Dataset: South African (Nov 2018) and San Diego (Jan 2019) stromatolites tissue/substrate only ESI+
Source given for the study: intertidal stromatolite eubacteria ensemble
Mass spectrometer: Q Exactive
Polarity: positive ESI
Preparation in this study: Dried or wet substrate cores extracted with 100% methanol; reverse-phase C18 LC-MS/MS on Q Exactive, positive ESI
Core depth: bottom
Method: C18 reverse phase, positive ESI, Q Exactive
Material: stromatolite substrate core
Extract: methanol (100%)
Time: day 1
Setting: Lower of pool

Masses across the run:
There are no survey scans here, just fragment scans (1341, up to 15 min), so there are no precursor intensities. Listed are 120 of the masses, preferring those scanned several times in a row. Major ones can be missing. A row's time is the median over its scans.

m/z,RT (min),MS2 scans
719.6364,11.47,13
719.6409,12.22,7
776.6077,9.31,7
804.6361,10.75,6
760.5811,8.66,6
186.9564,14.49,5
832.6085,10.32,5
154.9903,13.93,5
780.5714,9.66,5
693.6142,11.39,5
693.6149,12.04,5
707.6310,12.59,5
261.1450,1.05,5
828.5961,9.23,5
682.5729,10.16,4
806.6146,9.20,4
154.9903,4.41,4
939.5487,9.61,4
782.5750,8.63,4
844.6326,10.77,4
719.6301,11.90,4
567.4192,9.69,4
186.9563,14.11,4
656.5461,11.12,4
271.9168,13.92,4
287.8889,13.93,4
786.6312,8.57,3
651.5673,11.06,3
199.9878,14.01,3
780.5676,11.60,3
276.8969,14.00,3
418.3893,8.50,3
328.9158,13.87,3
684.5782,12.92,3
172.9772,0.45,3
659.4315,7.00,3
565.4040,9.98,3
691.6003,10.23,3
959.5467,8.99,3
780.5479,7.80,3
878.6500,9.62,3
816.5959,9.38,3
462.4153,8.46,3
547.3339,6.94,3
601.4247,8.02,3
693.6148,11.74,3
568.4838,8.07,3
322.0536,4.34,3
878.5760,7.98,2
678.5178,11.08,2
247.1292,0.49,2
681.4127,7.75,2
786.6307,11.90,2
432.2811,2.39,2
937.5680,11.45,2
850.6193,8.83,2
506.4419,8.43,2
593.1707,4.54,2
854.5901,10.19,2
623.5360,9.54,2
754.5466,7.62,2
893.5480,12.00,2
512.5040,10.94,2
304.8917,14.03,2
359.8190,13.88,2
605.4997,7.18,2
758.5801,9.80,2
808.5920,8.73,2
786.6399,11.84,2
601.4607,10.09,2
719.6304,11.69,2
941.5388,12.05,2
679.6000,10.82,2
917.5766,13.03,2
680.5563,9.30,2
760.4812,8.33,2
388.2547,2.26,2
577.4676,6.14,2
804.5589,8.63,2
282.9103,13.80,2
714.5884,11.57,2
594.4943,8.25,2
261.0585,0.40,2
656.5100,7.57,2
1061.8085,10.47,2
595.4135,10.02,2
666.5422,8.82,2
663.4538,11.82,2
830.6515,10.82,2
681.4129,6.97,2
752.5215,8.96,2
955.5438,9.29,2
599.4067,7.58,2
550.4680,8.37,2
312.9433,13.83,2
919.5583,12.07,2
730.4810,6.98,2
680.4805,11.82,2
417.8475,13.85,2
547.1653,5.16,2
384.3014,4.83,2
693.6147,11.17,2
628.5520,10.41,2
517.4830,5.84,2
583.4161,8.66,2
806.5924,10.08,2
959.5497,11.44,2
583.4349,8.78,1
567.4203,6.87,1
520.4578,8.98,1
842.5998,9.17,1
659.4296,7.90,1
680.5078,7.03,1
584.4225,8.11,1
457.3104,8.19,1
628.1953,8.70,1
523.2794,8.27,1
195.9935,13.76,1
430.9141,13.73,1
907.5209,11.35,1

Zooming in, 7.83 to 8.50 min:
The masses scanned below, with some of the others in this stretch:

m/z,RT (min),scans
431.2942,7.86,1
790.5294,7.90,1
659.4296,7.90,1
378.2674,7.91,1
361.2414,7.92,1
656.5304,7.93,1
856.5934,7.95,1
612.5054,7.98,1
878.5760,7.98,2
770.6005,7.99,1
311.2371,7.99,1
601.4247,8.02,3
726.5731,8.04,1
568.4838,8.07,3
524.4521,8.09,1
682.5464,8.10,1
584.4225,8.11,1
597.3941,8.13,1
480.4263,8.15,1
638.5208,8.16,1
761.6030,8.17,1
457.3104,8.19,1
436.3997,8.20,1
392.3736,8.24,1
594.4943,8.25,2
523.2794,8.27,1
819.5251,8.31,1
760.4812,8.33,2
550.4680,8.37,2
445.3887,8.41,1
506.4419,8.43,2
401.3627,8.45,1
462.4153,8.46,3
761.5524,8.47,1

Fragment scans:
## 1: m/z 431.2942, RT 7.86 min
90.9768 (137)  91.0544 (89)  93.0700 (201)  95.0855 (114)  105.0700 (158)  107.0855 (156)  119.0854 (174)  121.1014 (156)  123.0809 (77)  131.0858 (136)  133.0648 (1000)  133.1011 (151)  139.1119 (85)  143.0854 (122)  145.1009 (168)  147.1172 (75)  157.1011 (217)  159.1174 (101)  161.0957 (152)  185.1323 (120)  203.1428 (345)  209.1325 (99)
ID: C30H39O2+; most likely C30H38O2 as [M+H]+. No structure assigned. Estimated probability 0.78.
Peaks: 209.1325 C16H17+; 203.1428 C14H19O+; 185.1323 C14H17+; 161.0957 C11H13O+; 159.1174 C12H15+; 157.1011 C12H13+; 147.1172 C11H15+; 145.1009 C11H13+; 143.0854 C11H11+; 139.1119 C9H15O+; 133.1011 C10H13+; 133.0648 C9H9O+; 131.0858 C10H11+; 123.0809 C8H11O+; 121.1014 C9H13+; 119.0854 C9H11+; 107.0855 C8H11+; 105.0700 C8H9+; 95.0855 C7H11+; 93.0700 C7H9+; 91.0544 C7H7+
Structure candidates for C30H38O2 [M+H]+, most likely first: CC(C=O)=CC=CC(C)=CC=CC=C(C)C=CC=C(C)C=CC1=C(C)C(=O)CCC1(C)C (in silico): 0.14; something else: 0.86

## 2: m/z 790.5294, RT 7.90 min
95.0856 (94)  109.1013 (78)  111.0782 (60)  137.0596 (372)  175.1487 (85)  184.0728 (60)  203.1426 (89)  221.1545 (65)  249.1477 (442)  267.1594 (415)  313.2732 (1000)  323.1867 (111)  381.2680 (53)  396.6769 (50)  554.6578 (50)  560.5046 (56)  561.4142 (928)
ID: Small ions: 109.1013 C8H13+, 95.0856 C7H11+. Formula: undetermined. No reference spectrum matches.

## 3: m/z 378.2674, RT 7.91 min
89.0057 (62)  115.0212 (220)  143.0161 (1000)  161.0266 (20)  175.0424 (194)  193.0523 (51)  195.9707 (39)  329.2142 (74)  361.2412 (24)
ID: Likely methyl 3-(3-dodecoxy-3-oxopropyl)sulfanylpropanoate, CCCCCCCCCCCCOC(=O)CCSCCC(=O)OC or a close isomer (C19H36O4S, [M+NH4]+). Estimated probability 0.72. Class: Carboxylic acids and derivatives.
Peaks: 329.2142 C18H33O3S+; 175.0424 C7H11O3S+; 143.0161 C6H7O2S+; 115.0212 C5H7OS+; 89.0057 C3H5OS+

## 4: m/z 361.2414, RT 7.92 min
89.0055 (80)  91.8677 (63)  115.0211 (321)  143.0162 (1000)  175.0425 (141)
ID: Appears at about the same time as scan 3, and together they fit one molecule, C19H36O4S, as [M+NH4]+ there and [M+H]+ here. Tentatively methyl 3-(3-dodecoxy-3-oxopropyl)sulfanylpropanoate, CCCCCCCCCCCCOC(=O)CCSCCC(=O)OC or a related isomer (C19H36O4S, [M+H]+). Estimated probability 0.51.
Peaks: 175.0425 C7H11O3S+ (loss of C12H26O); 143.0162 C6H7O2S+; 115.0211 C5H7OS+; 89.0055 C3H5OS+

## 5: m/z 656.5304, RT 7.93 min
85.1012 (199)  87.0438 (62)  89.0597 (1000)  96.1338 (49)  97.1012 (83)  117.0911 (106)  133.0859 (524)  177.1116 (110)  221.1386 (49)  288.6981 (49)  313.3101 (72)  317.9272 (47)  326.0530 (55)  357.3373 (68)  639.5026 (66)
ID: Tentatively CCCCCCCCCCCCCCCCOCCOCCOCCOCCOCCOCCOCCOCCOCCO or a related isomer (C34H70O10, [M+NH4]+). Estimated probability 0.67. Class: Organooxygen compounds.
Peaks: 639.5026 C34H71O10+ (loss of NH3); 357.3373 C22H45O3+; 313.3101 C20H41O2+; 117.0911 C6H13O2+; 97.1012 C7H13+; 87.0438 C4H7O2+; 85.1012 C6H13+

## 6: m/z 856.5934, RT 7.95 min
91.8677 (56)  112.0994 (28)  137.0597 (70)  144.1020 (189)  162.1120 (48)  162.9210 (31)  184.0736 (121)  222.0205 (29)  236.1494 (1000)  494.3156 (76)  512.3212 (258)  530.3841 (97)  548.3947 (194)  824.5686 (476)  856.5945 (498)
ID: Losses from the precursor: CH4O to 824.5686. Small ions: 144.1020 C7H14NO2+. Formula: undetermined. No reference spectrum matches.

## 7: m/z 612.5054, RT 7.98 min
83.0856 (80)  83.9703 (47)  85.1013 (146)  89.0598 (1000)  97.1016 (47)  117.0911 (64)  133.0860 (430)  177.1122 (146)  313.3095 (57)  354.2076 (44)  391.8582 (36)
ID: Tentatively CCCCCCCCCCCCCCCCOCCOCCOCCOCCOCCOCCOCCOCCO or a related isomer (C32H66O9, [M+NH4]+). Estimated probability 0.53.
Peaks: 313.3095 C20H41O2+; 117.0911 C6H13O2+; 97.1016 C7H13+; 85.1013 C6H13+; 83.0856 C6H11+

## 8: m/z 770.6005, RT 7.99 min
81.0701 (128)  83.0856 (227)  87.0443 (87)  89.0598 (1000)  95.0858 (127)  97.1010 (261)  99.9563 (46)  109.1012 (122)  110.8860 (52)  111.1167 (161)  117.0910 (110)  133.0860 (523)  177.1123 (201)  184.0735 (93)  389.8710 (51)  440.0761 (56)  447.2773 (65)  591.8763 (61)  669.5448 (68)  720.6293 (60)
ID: C40H84NO12+; most likely C40H80O12 as [M+NH4]+. No structure assigned. Estimated probability 0.96. Class: Organooxygen compounds.
Peaks: 177.1123 C8H17O4+; 133.0860 C6H13O3+; 117.0910 C6H13O2+; 111.1167 C8H15+; 109.1012 C8H13+; 97.1010 C7H13+; 95.0858 C7H11+; 89.0598 C4H9O2+; 87.0443 C4H7O2+; 83.0856 C6H11+; 81.0701 C6H9+
Structure candidates for C40H80O12 [M+NH4]+, most likely first: CCCCCCCCC=CCCCCCCCCOCCOCCOCCOCCOCCOCCOCCOCCOCCOCCOCCO (in silico): 0.20; something else: 0.80

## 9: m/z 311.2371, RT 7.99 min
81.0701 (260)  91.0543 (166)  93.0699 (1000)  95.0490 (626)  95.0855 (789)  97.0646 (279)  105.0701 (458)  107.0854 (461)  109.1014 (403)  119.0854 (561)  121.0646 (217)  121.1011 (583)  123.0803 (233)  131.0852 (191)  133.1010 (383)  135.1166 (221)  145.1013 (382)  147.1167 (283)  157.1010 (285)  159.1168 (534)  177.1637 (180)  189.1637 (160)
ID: Ion formula C22H31O+; adduct and structure open. Estimated probability 0.99.
Peaks: 189.1637 C14H21+ (loss of C8H10O); 177.1637 C13H21+ (loss of C9H10O); 159.1168 C12H15+ (loss of C10H16O); 157.1010 C12H13+ (loss of C10H18O); 147.1167 C11H15+ (loss of C11H16O); 145.1013 C11H13+ (loss of C11H18O); 135.1166 C10H15+ (loss of C12H16O); 133.1010 C10H13+ (loss of C12H18O); 131.0852 C10H11+ (loss of C12H20O); 123.0803 C8H11O+ (loss of C14H20); 121.1011 C9H13+ (loss of C13H18O); 121.0646 C8H9O+ (loss of C14H22); 119.0854 C9H11+ (loss of C13H20O); 109.1014 C8H13+; 107.0854 C8H11+; 105.0701 C8H9+; 97.0646 C6H9O+; 95.0855 C7H11+; 95.0490 C6H7O+; 93.0699 C7H9+; 91.0543 C7H7+; 81.0701 C6H9+

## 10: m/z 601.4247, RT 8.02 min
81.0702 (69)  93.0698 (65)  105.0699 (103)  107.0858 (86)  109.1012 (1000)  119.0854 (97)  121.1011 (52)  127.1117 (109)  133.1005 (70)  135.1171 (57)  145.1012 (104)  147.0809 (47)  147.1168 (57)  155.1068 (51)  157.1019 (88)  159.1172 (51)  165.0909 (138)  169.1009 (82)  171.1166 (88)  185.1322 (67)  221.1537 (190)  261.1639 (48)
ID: Ion formula C40H57O4+; adduct and structure open. Estimated probability 1.00. Class: Prenol lipids.
Peaks: 261.1639 C20H21+; 221.1537 C14H21O2+; 185.1322 C14H17+; 171.1166 C13H15+; 169.1009 C13H13+; 165.0909 C10H13O2+; 159.1172 C12H15+; 157.1019 C12H13+; 155.1068 C9H15O2+; 147.1168 C11H15+; 147.0809 C10H11O+; 145.1012 C11H13+; 135.1171 C10H15+; 133.1005 C10H13+; 127.1117 C8H15O+; 121.1011 C9H13+; 119.0854 C9H11+; 109.1012 C8H13+; 107.0858 C8H11+; 105.0699 C8H9+; 93.0698 C7H9+; 81.0702 C6H9+

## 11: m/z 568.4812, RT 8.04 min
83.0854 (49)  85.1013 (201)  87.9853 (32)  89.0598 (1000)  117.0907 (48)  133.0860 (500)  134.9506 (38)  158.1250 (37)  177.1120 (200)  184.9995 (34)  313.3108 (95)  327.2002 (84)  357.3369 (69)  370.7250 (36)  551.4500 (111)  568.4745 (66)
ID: Tentatively CCCCCCCCCCCCCCCCOCCOCCOCCOCCOCCOCCOCCO or a related isomer (C30H62O8, [M+NH4]+). Estimated probability 0.69.
Peaks: 568.4745 C30H66NO8+ (precursor); 551.4500 C30H63O8+ (loss of NH3); 327.2002 C14H31O8+; 117.0907 C6H13O2+; 85.1013 C6H13+; 83.0854 C6H11+

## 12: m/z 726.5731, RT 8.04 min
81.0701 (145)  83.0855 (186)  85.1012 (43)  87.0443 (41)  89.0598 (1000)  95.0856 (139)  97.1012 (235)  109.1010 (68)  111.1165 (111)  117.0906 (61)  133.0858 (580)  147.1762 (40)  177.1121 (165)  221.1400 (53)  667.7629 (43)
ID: Tentatively CCCCCCCCC=CCCCCCCCCOCCOCCOCCOCCOCCOCCOCCOCCOCCOCCO or a related isomer (C38H76O11, [M+NH4]+). Estimated probability 0.60.
Peaks: 117.0906 C6H13O2+; 111.1165 C8H15+; 109.1010 C8H13+; 97.1012 C7H13+; 95.0856 C7H11+; 87.0443 C4H7O2+; 85.1012 C6H13+; 83.0855 C6H11+; 81.0701 C6H9+

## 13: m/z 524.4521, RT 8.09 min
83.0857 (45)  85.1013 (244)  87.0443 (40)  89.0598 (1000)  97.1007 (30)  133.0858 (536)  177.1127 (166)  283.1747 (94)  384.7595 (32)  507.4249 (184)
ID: Tentatively CCCCCCCCCCCCCCCCOCCOCCOCCOCCOCCOCCO or a related isomer (C28H58O7, [M+NH4]+). Estimated probability 0.56. Class: Organooxygen compounds.
Peaks: 507.4249 C28H59O7+ (loss of NH3); 283.1747 C12H27O7+; 87.0443 C4H7O2+; 85.1013 C6H13+; 83.0857 C6H11+

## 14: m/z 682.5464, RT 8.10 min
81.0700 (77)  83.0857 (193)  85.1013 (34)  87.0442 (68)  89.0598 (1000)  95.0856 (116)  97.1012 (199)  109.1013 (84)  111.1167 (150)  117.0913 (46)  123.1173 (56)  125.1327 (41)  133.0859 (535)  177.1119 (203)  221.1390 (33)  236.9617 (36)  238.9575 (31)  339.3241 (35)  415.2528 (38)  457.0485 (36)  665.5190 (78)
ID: Tentatively CCCCCCCCC=CCCCCCCCCOCCOCCOCCOCCOCCOCCOCCOCCOCCO or a related isomer (C36H72O10, [M+NH4]+). Estimated probability 0.60. Class: Organooxygen compounds.
Peaks: 665.5190 C36H73O10+ (loss of NH3); 125.1327 C9H17+; 123.1173 C9H15+; 117.0913 C6H13O2+; 111.1167 C8H15+; 109.1013 C8H13+; 97.1012 C7H13+; 95.0856 C7H11+; 87.0442 C4H7O2+; 83.0857 C6H11+; 81.0700 C6H9+

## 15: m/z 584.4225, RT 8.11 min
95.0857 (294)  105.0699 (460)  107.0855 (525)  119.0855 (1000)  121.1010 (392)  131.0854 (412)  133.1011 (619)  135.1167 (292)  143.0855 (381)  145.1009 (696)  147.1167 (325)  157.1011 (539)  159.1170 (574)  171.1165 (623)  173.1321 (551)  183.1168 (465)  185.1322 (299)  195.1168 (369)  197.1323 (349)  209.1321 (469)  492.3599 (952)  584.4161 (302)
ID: Small ions: 173.1321 C13H17+, 171.1165 C13H15+, 159.1170 C12H15+, 157.1011 C12H13+, 147.1167 C11H15+, 145.1009 C11H13+, 143.0855 C11H11+, 135.1167 C10H15+, 133.1011 C10H13+, 131.0854 C10H11+, 121.1010 C9H13+, 119.0855 C9H11+, 107.0855 C8H11+, 105.0699 C8H9+, 95.0857 C7H11+. Tentative formulas, best first: C36H59NO3P+ 0.10. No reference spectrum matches.

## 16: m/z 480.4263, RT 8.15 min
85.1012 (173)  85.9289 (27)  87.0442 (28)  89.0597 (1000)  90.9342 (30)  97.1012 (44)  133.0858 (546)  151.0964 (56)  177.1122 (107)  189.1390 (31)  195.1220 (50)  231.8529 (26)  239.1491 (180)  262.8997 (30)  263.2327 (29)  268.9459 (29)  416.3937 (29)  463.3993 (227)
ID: Tentatively 2-[2-[2-[2-(2-hexadecoxyethoxy)ethoxy]ethoxy]ethoxy]ethanol, CCCCCCCCCCCCCCCCOCCOCCOCCOCCOCCO or a related isomer (C26H54O6, [M+NH4]+). Estimated probability 0.68. Class: Organooxygen compounds.
Peaks: 463.3993 C26H55O6+ (loss of NH3); 239.1491 C10H23O6+; 195.1220 C8H19O5+; 151.0964 C6H15O4+; 97.1012 C7H13+; 85.1012 C6H13+

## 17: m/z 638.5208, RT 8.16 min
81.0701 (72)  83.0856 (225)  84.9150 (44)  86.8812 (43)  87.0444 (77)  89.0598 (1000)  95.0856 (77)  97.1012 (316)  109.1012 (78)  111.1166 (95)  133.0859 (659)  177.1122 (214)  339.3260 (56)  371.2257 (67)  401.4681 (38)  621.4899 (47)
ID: Tentatively CCCCCCCCC=CCCCCCCCCOCCOCCOCCOCCOCCOCCOCCOCCO or a related isomer (C34H68O9, [M+NH4]+). Estimated probability 0.51. Class: Organooxygen compounds.
Peaks: 339.3260 C22H43O2+; 111.1166 C8H15+; 109.1012 C8H13+; 97.1012 C7H13+; 95.0856 C7H11+; 87.0444 C4H7O2+; 83.0856 C6H11+; 81.0701 C6H9+

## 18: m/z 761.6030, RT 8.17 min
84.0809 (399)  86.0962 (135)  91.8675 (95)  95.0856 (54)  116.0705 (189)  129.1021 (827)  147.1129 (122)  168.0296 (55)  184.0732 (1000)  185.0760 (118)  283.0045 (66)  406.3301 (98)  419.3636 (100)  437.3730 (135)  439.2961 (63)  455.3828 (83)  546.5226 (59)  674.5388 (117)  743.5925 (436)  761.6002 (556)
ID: Losses from the precursor: H2O to 743.5925. Small ions: 147.1129 C6H15N2O2+, 116.0705 C5H10NO2+, 95.0856 C7H11+, 86.0962 C5H12N+, 84.0809 C5H10N+. Often a marker: 84.0809 (lysine or pipecolate immonium); isomers are possible. Formula: undetermined. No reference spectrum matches.

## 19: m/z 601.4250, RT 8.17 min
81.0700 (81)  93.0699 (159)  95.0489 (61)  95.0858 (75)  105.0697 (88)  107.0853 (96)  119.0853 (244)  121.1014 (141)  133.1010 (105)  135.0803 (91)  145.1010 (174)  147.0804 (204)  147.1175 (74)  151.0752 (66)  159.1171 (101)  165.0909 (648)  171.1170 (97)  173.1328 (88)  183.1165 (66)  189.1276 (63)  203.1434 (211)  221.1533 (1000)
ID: Ion formula C40H57O4+; adduct and structure open. Estimated probability 1.00.
Peaks: 221.1533 C14H21O2+; 203.1434 C14H19O+; 189.1276 C13H17O+; 183.1165 C14H15+; 173.1328 C13H17+; 171.1170 C13H15+; 165.0909 C10H13O2+; 159.1171 C12H15+; 151.0752 C9H11O2+; 147.1175 C11H15+; 147.0804 C10H11O+; 145.1010 C11H13+; 135.0803 C9H11O+; 133.1010 C10H13+; 121.1014 C9H13+; 119.0853 C9H11+; 107.0853 C8H11+; 105.0697 C8H9+; 95.0858 C7H11+; 95.0489 C6H7O+; 93.0699 C7H9+; 81.0700 C6H9+

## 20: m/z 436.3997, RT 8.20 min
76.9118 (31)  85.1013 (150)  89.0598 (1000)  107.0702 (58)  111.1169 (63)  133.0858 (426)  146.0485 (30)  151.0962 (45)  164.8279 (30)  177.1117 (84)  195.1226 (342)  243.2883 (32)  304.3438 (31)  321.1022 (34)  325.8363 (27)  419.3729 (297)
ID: Likely 2-[2-[2-(2-hexadecoxyethoxy)ethoxy]ethoxy]ethanol, CCCCCCCCCCCCCCCCOCCOCCOCCOCCO or a close isomer (C24H50O5, [M+NH4]+). Estimated probability 0.72.
Peaks: 419.3729 C24H51O5+ (loss of NH3); 195.1226 C8H19O5+; 151.0962 C6H15O4+; 111.1169 C8H15+; 107.0702 C4H11O3+; 85.1013 C6H13+

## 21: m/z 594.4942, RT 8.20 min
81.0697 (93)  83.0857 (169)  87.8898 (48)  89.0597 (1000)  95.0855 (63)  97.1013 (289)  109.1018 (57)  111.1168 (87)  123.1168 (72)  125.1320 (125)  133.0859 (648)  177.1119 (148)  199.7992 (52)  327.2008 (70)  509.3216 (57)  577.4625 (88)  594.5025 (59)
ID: Tentatively CCCCCCCCC=CCCCCCCCCOCCOCCOCCOCCOCCOCCOCCO or a related isomer (C32H64O8, [M+NH4]+). Estimated probability 0.56. Class: Organooxygen compounds.
Peaks: 327.2008 C14H31O8+; 125.1320 C9H17+; 123.1168 C9H15+; 111.1168 C8H15+; 109.1018 C8H13+; 97.1013 C7H13+; 95.0855 C7H11+; 83.0857 C6H11+; 81.0697 C6H9+

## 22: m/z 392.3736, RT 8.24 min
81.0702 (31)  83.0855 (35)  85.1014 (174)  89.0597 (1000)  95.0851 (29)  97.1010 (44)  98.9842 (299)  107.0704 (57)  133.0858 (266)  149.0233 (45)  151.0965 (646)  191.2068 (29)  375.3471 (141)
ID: Likely 2-[2-(2-hexadecoxyethoxy)ethoxy]ethanol, CCCCCCCCCCCCCCCCOCCOCCOCCO or a close isomer (C22H46O4, [M+NH4]+). Estimated probability 0.71. Class: Organooxygen compounds.
Peaks: 375.3471 C22H47O4+ (loss of NH3); 151.0965 C6H15O4+; 107.0704 C4H11O3+; 97.1010 C7H13+; 85.1014 C6H13+

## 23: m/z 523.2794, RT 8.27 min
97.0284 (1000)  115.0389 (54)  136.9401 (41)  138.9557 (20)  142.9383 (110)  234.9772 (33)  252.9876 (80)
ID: Small ions: 115.0389 C5H7O3+, 97.0284 C5H5O2+. Formula: undetermined. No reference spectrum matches.

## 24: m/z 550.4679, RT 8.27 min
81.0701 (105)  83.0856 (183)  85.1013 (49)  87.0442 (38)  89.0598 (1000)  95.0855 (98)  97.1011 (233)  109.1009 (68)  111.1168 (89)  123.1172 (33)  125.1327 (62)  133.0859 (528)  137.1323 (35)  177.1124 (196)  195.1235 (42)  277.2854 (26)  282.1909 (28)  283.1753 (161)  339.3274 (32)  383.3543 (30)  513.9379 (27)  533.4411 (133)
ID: Tentatively CCCCCCCCC=CCCCCCCCCOCCOCCOCCOCCOCCOCCO or a related isomer (C30H60O7, [M+NH4]+). Estimated probability 0.57. Class: Organooxygen compounds.
Peaks: 533.4411 C30H61O7+ (loss of NH3); 283.1753 C12H27O7+; 195.1235 C8H19O5+; 125.1327 C9H17+; 111.1168 C8H15+; 109.1009 C8H13+; 97.1011 C7H13+; 95.0855 C7H11+; 85.1013 C6H13+; 83.0856 C6H11+; 81.0701 C6H9+

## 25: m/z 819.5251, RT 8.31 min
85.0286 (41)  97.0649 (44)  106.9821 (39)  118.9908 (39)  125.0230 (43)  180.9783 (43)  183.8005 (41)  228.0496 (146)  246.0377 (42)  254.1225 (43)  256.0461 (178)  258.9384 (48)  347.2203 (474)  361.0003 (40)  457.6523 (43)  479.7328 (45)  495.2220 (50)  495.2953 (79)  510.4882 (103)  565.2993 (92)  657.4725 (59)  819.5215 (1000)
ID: Losses from the precursor: C6H10O5 to 657.4725. Small ions: 97.0649 C6H9O+, 85.0286 C4H5O2+. Formula: undetermined. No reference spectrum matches.

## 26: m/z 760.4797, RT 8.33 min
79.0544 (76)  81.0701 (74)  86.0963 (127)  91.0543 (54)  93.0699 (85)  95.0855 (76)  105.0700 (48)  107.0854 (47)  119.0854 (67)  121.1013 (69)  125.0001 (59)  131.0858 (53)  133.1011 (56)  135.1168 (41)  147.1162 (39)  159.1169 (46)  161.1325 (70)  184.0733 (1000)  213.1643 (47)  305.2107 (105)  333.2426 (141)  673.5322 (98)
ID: Small ions: 161.1325 C12H17+, 133.1011 C10H13+, 131.0858 C10H11+, 121.1013 C9H13+, 119.0854 C9H11+, 95.0855 C7H11+, 93.0699 C7H9+, 91.0543 C7H7+, 86.0963 C5H12N+, 81.0701 C6H9+, 79.0544 C6H7+. Formula: undetermined. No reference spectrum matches.

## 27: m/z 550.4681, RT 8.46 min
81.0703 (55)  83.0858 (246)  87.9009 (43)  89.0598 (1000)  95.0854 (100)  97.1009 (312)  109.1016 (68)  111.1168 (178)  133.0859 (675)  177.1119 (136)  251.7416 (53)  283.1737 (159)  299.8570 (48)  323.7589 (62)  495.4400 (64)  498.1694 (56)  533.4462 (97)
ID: Tentatively CCCCCCCCC=CCCCCCCCCOCCOCCOCCOCCOCCOCCO or a related isomer (C30H60O7, [M+NH4]+). Estimated probability 0.57. Class: Organooxygen compounds.
Peaks: 111.1168 C8H15+; 109.1016 C8H13+; 97.1009 C7H13+; 95.0854 C7H11+; 83.0858 C6H11+; 81.0703 C6H9+

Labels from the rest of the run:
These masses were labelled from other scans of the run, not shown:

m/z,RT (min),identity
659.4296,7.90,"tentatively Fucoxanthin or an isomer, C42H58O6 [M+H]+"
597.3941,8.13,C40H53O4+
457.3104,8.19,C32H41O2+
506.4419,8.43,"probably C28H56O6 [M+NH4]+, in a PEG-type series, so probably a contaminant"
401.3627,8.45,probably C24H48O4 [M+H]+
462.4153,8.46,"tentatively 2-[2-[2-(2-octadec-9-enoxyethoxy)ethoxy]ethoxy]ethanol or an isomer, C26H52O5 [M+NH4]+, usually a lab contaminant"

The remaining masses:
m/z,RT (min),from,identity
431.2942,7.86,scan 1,probably C30H38O2 [M+H]+
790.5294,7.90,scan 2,unknown
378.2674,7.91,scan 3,"likely methyl 3-(3-dodecoxy-3-oxopropyl)sulfanylpropanoate or an isomer, C19H36O4S [M+NH4]+, usually a lab contaminant"
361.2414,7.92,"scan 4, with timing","probably [M+H]+ of the molecule that gives 378.2674 (C19H36O4S), usually a lab contaminant"
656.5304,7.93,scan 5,"tentatively CCCCCCCCCCCCCCCCOCCOCCOCCOCCOCCOCCOCCOCCOCCO or an isomer, C34H70O10 [M+NH4]+, usually a lab contaminant"
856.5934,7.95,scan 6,unknown
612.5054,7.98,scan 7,"tentatively CCCCCCCCCCCCCCCCOCCOCCOCCOCCOCCOCCOCCOCCO or an isomer, C32H66O9 [M+NH4]+, usually a lab contaminant"
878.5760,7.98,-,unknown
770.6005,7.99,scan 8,"probably C40H80O12 [M+NH4]+, in a PEG-type series, so probably a contaminant"
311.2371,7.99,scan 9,C22H31O+
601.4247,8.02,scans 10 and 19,C40H57O4+
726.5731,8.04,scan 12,"tentatively CCCCCCCCC=CCCCCCCCCOCCOCCOCCOCCOCCOCCOCCOCCOCCOCCO or an isomer, C38H76O11 [M+NH4]+, usually a lab contaminant"
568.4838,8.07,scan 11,"tentatively CCCCCCCCCCCCCCCCOCCOCCOCCOCCOCCOCCOCCO or an isomer, C30H62O8 [M+NH4]+, usually a lab contaminant"
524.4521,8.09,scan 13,"tentatively CCCCCCCCCCCCCCCCOCCOCCOCCOCCOCCOCCO or an isomer, C28H58O7 [M+NH4]+, usually a lab contaminant"
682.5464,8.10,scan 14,"tentatively CCCCCCCCC=CCCCCCCCCOCCOCCOCCOCCOCCOCCOCCOCCOCCO or an isomer, C36H72O10 [M+NH4]+, usually a lab contaminant"
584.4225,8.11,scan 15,unknown
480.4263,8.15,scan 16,"tentatively 2-[2-[2-[2-(2-hexadecoxyethoxy)ethoxy]ethoxy]ethoxy]ethanol or an isomer, C26H54O6 [M+NH4]+, usually a lab contaminant"
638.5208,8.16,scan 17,"tentatively CCCCCCCCC=CCCCCCCCCOCCOCCOCCOCCOCCOCCOCCOCCO or an isomer, C34H68O9 [M+NH4]+, usually a lab contaminant"
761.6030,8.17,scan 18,unknown
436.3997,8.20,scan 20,"likely 2-[2-[2-(2-hexadecoxyethoxy)ethoxy]ethoxy]ethanol or an isomer, C24H50O5 [M+NH4]+, usually a lab contaminant"
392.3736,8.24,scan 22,"likely 2-[2-(2-hexadecoxyethoxy)ethoxy]ethanol or an isomer, C22H46O4 [M+NH4]+, usually a lab contaminant"
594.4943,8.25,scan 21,"tentatively CCCCCCCCC=CCCCCCCCCOCCOCCOCCOCCOCCOCCOCCO or an isomer, C32H64O8 [M+NH4]+, usually a lab contaminant"
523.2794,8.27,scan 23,unknown
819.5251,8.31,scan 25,unknown
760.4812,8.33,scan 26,unknown
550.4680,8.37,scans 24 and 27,"tentatively CCCCCCCCC=CCCCCCCCCOCCOCCOCCOCCOCCOCCO or an isomer, C30H60O7 [M+NH4]+, usually a lab contaminant"
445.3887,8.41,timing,"probably [M+H]+ of the molecule that gives 462.4153 (C26H52O5), usually a lab contaminant"
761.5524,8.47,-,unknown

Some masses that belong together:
- At 7.91 min, 2 masses probably come from one molecule, likely methyl 3-(3-dodecoxy-3-oxopropyl)sulfanylpropanoate or an isomer (C19H36O4S), usually a lab contaminant: 378.2674 [M+NH4]+ and 361.2414 [M+H]+.
- At 8.46 min, 2 masses probably come from one molecule, tentatively 2-[2-[2-(2-octadec-9-enoxyethoxy)ethoxy]ethoxy]ethanol or an isomer (C26H52O5), usually a lab contaminant: 462.4153 [M+NH4]+ and 445.3887 [M+H]+.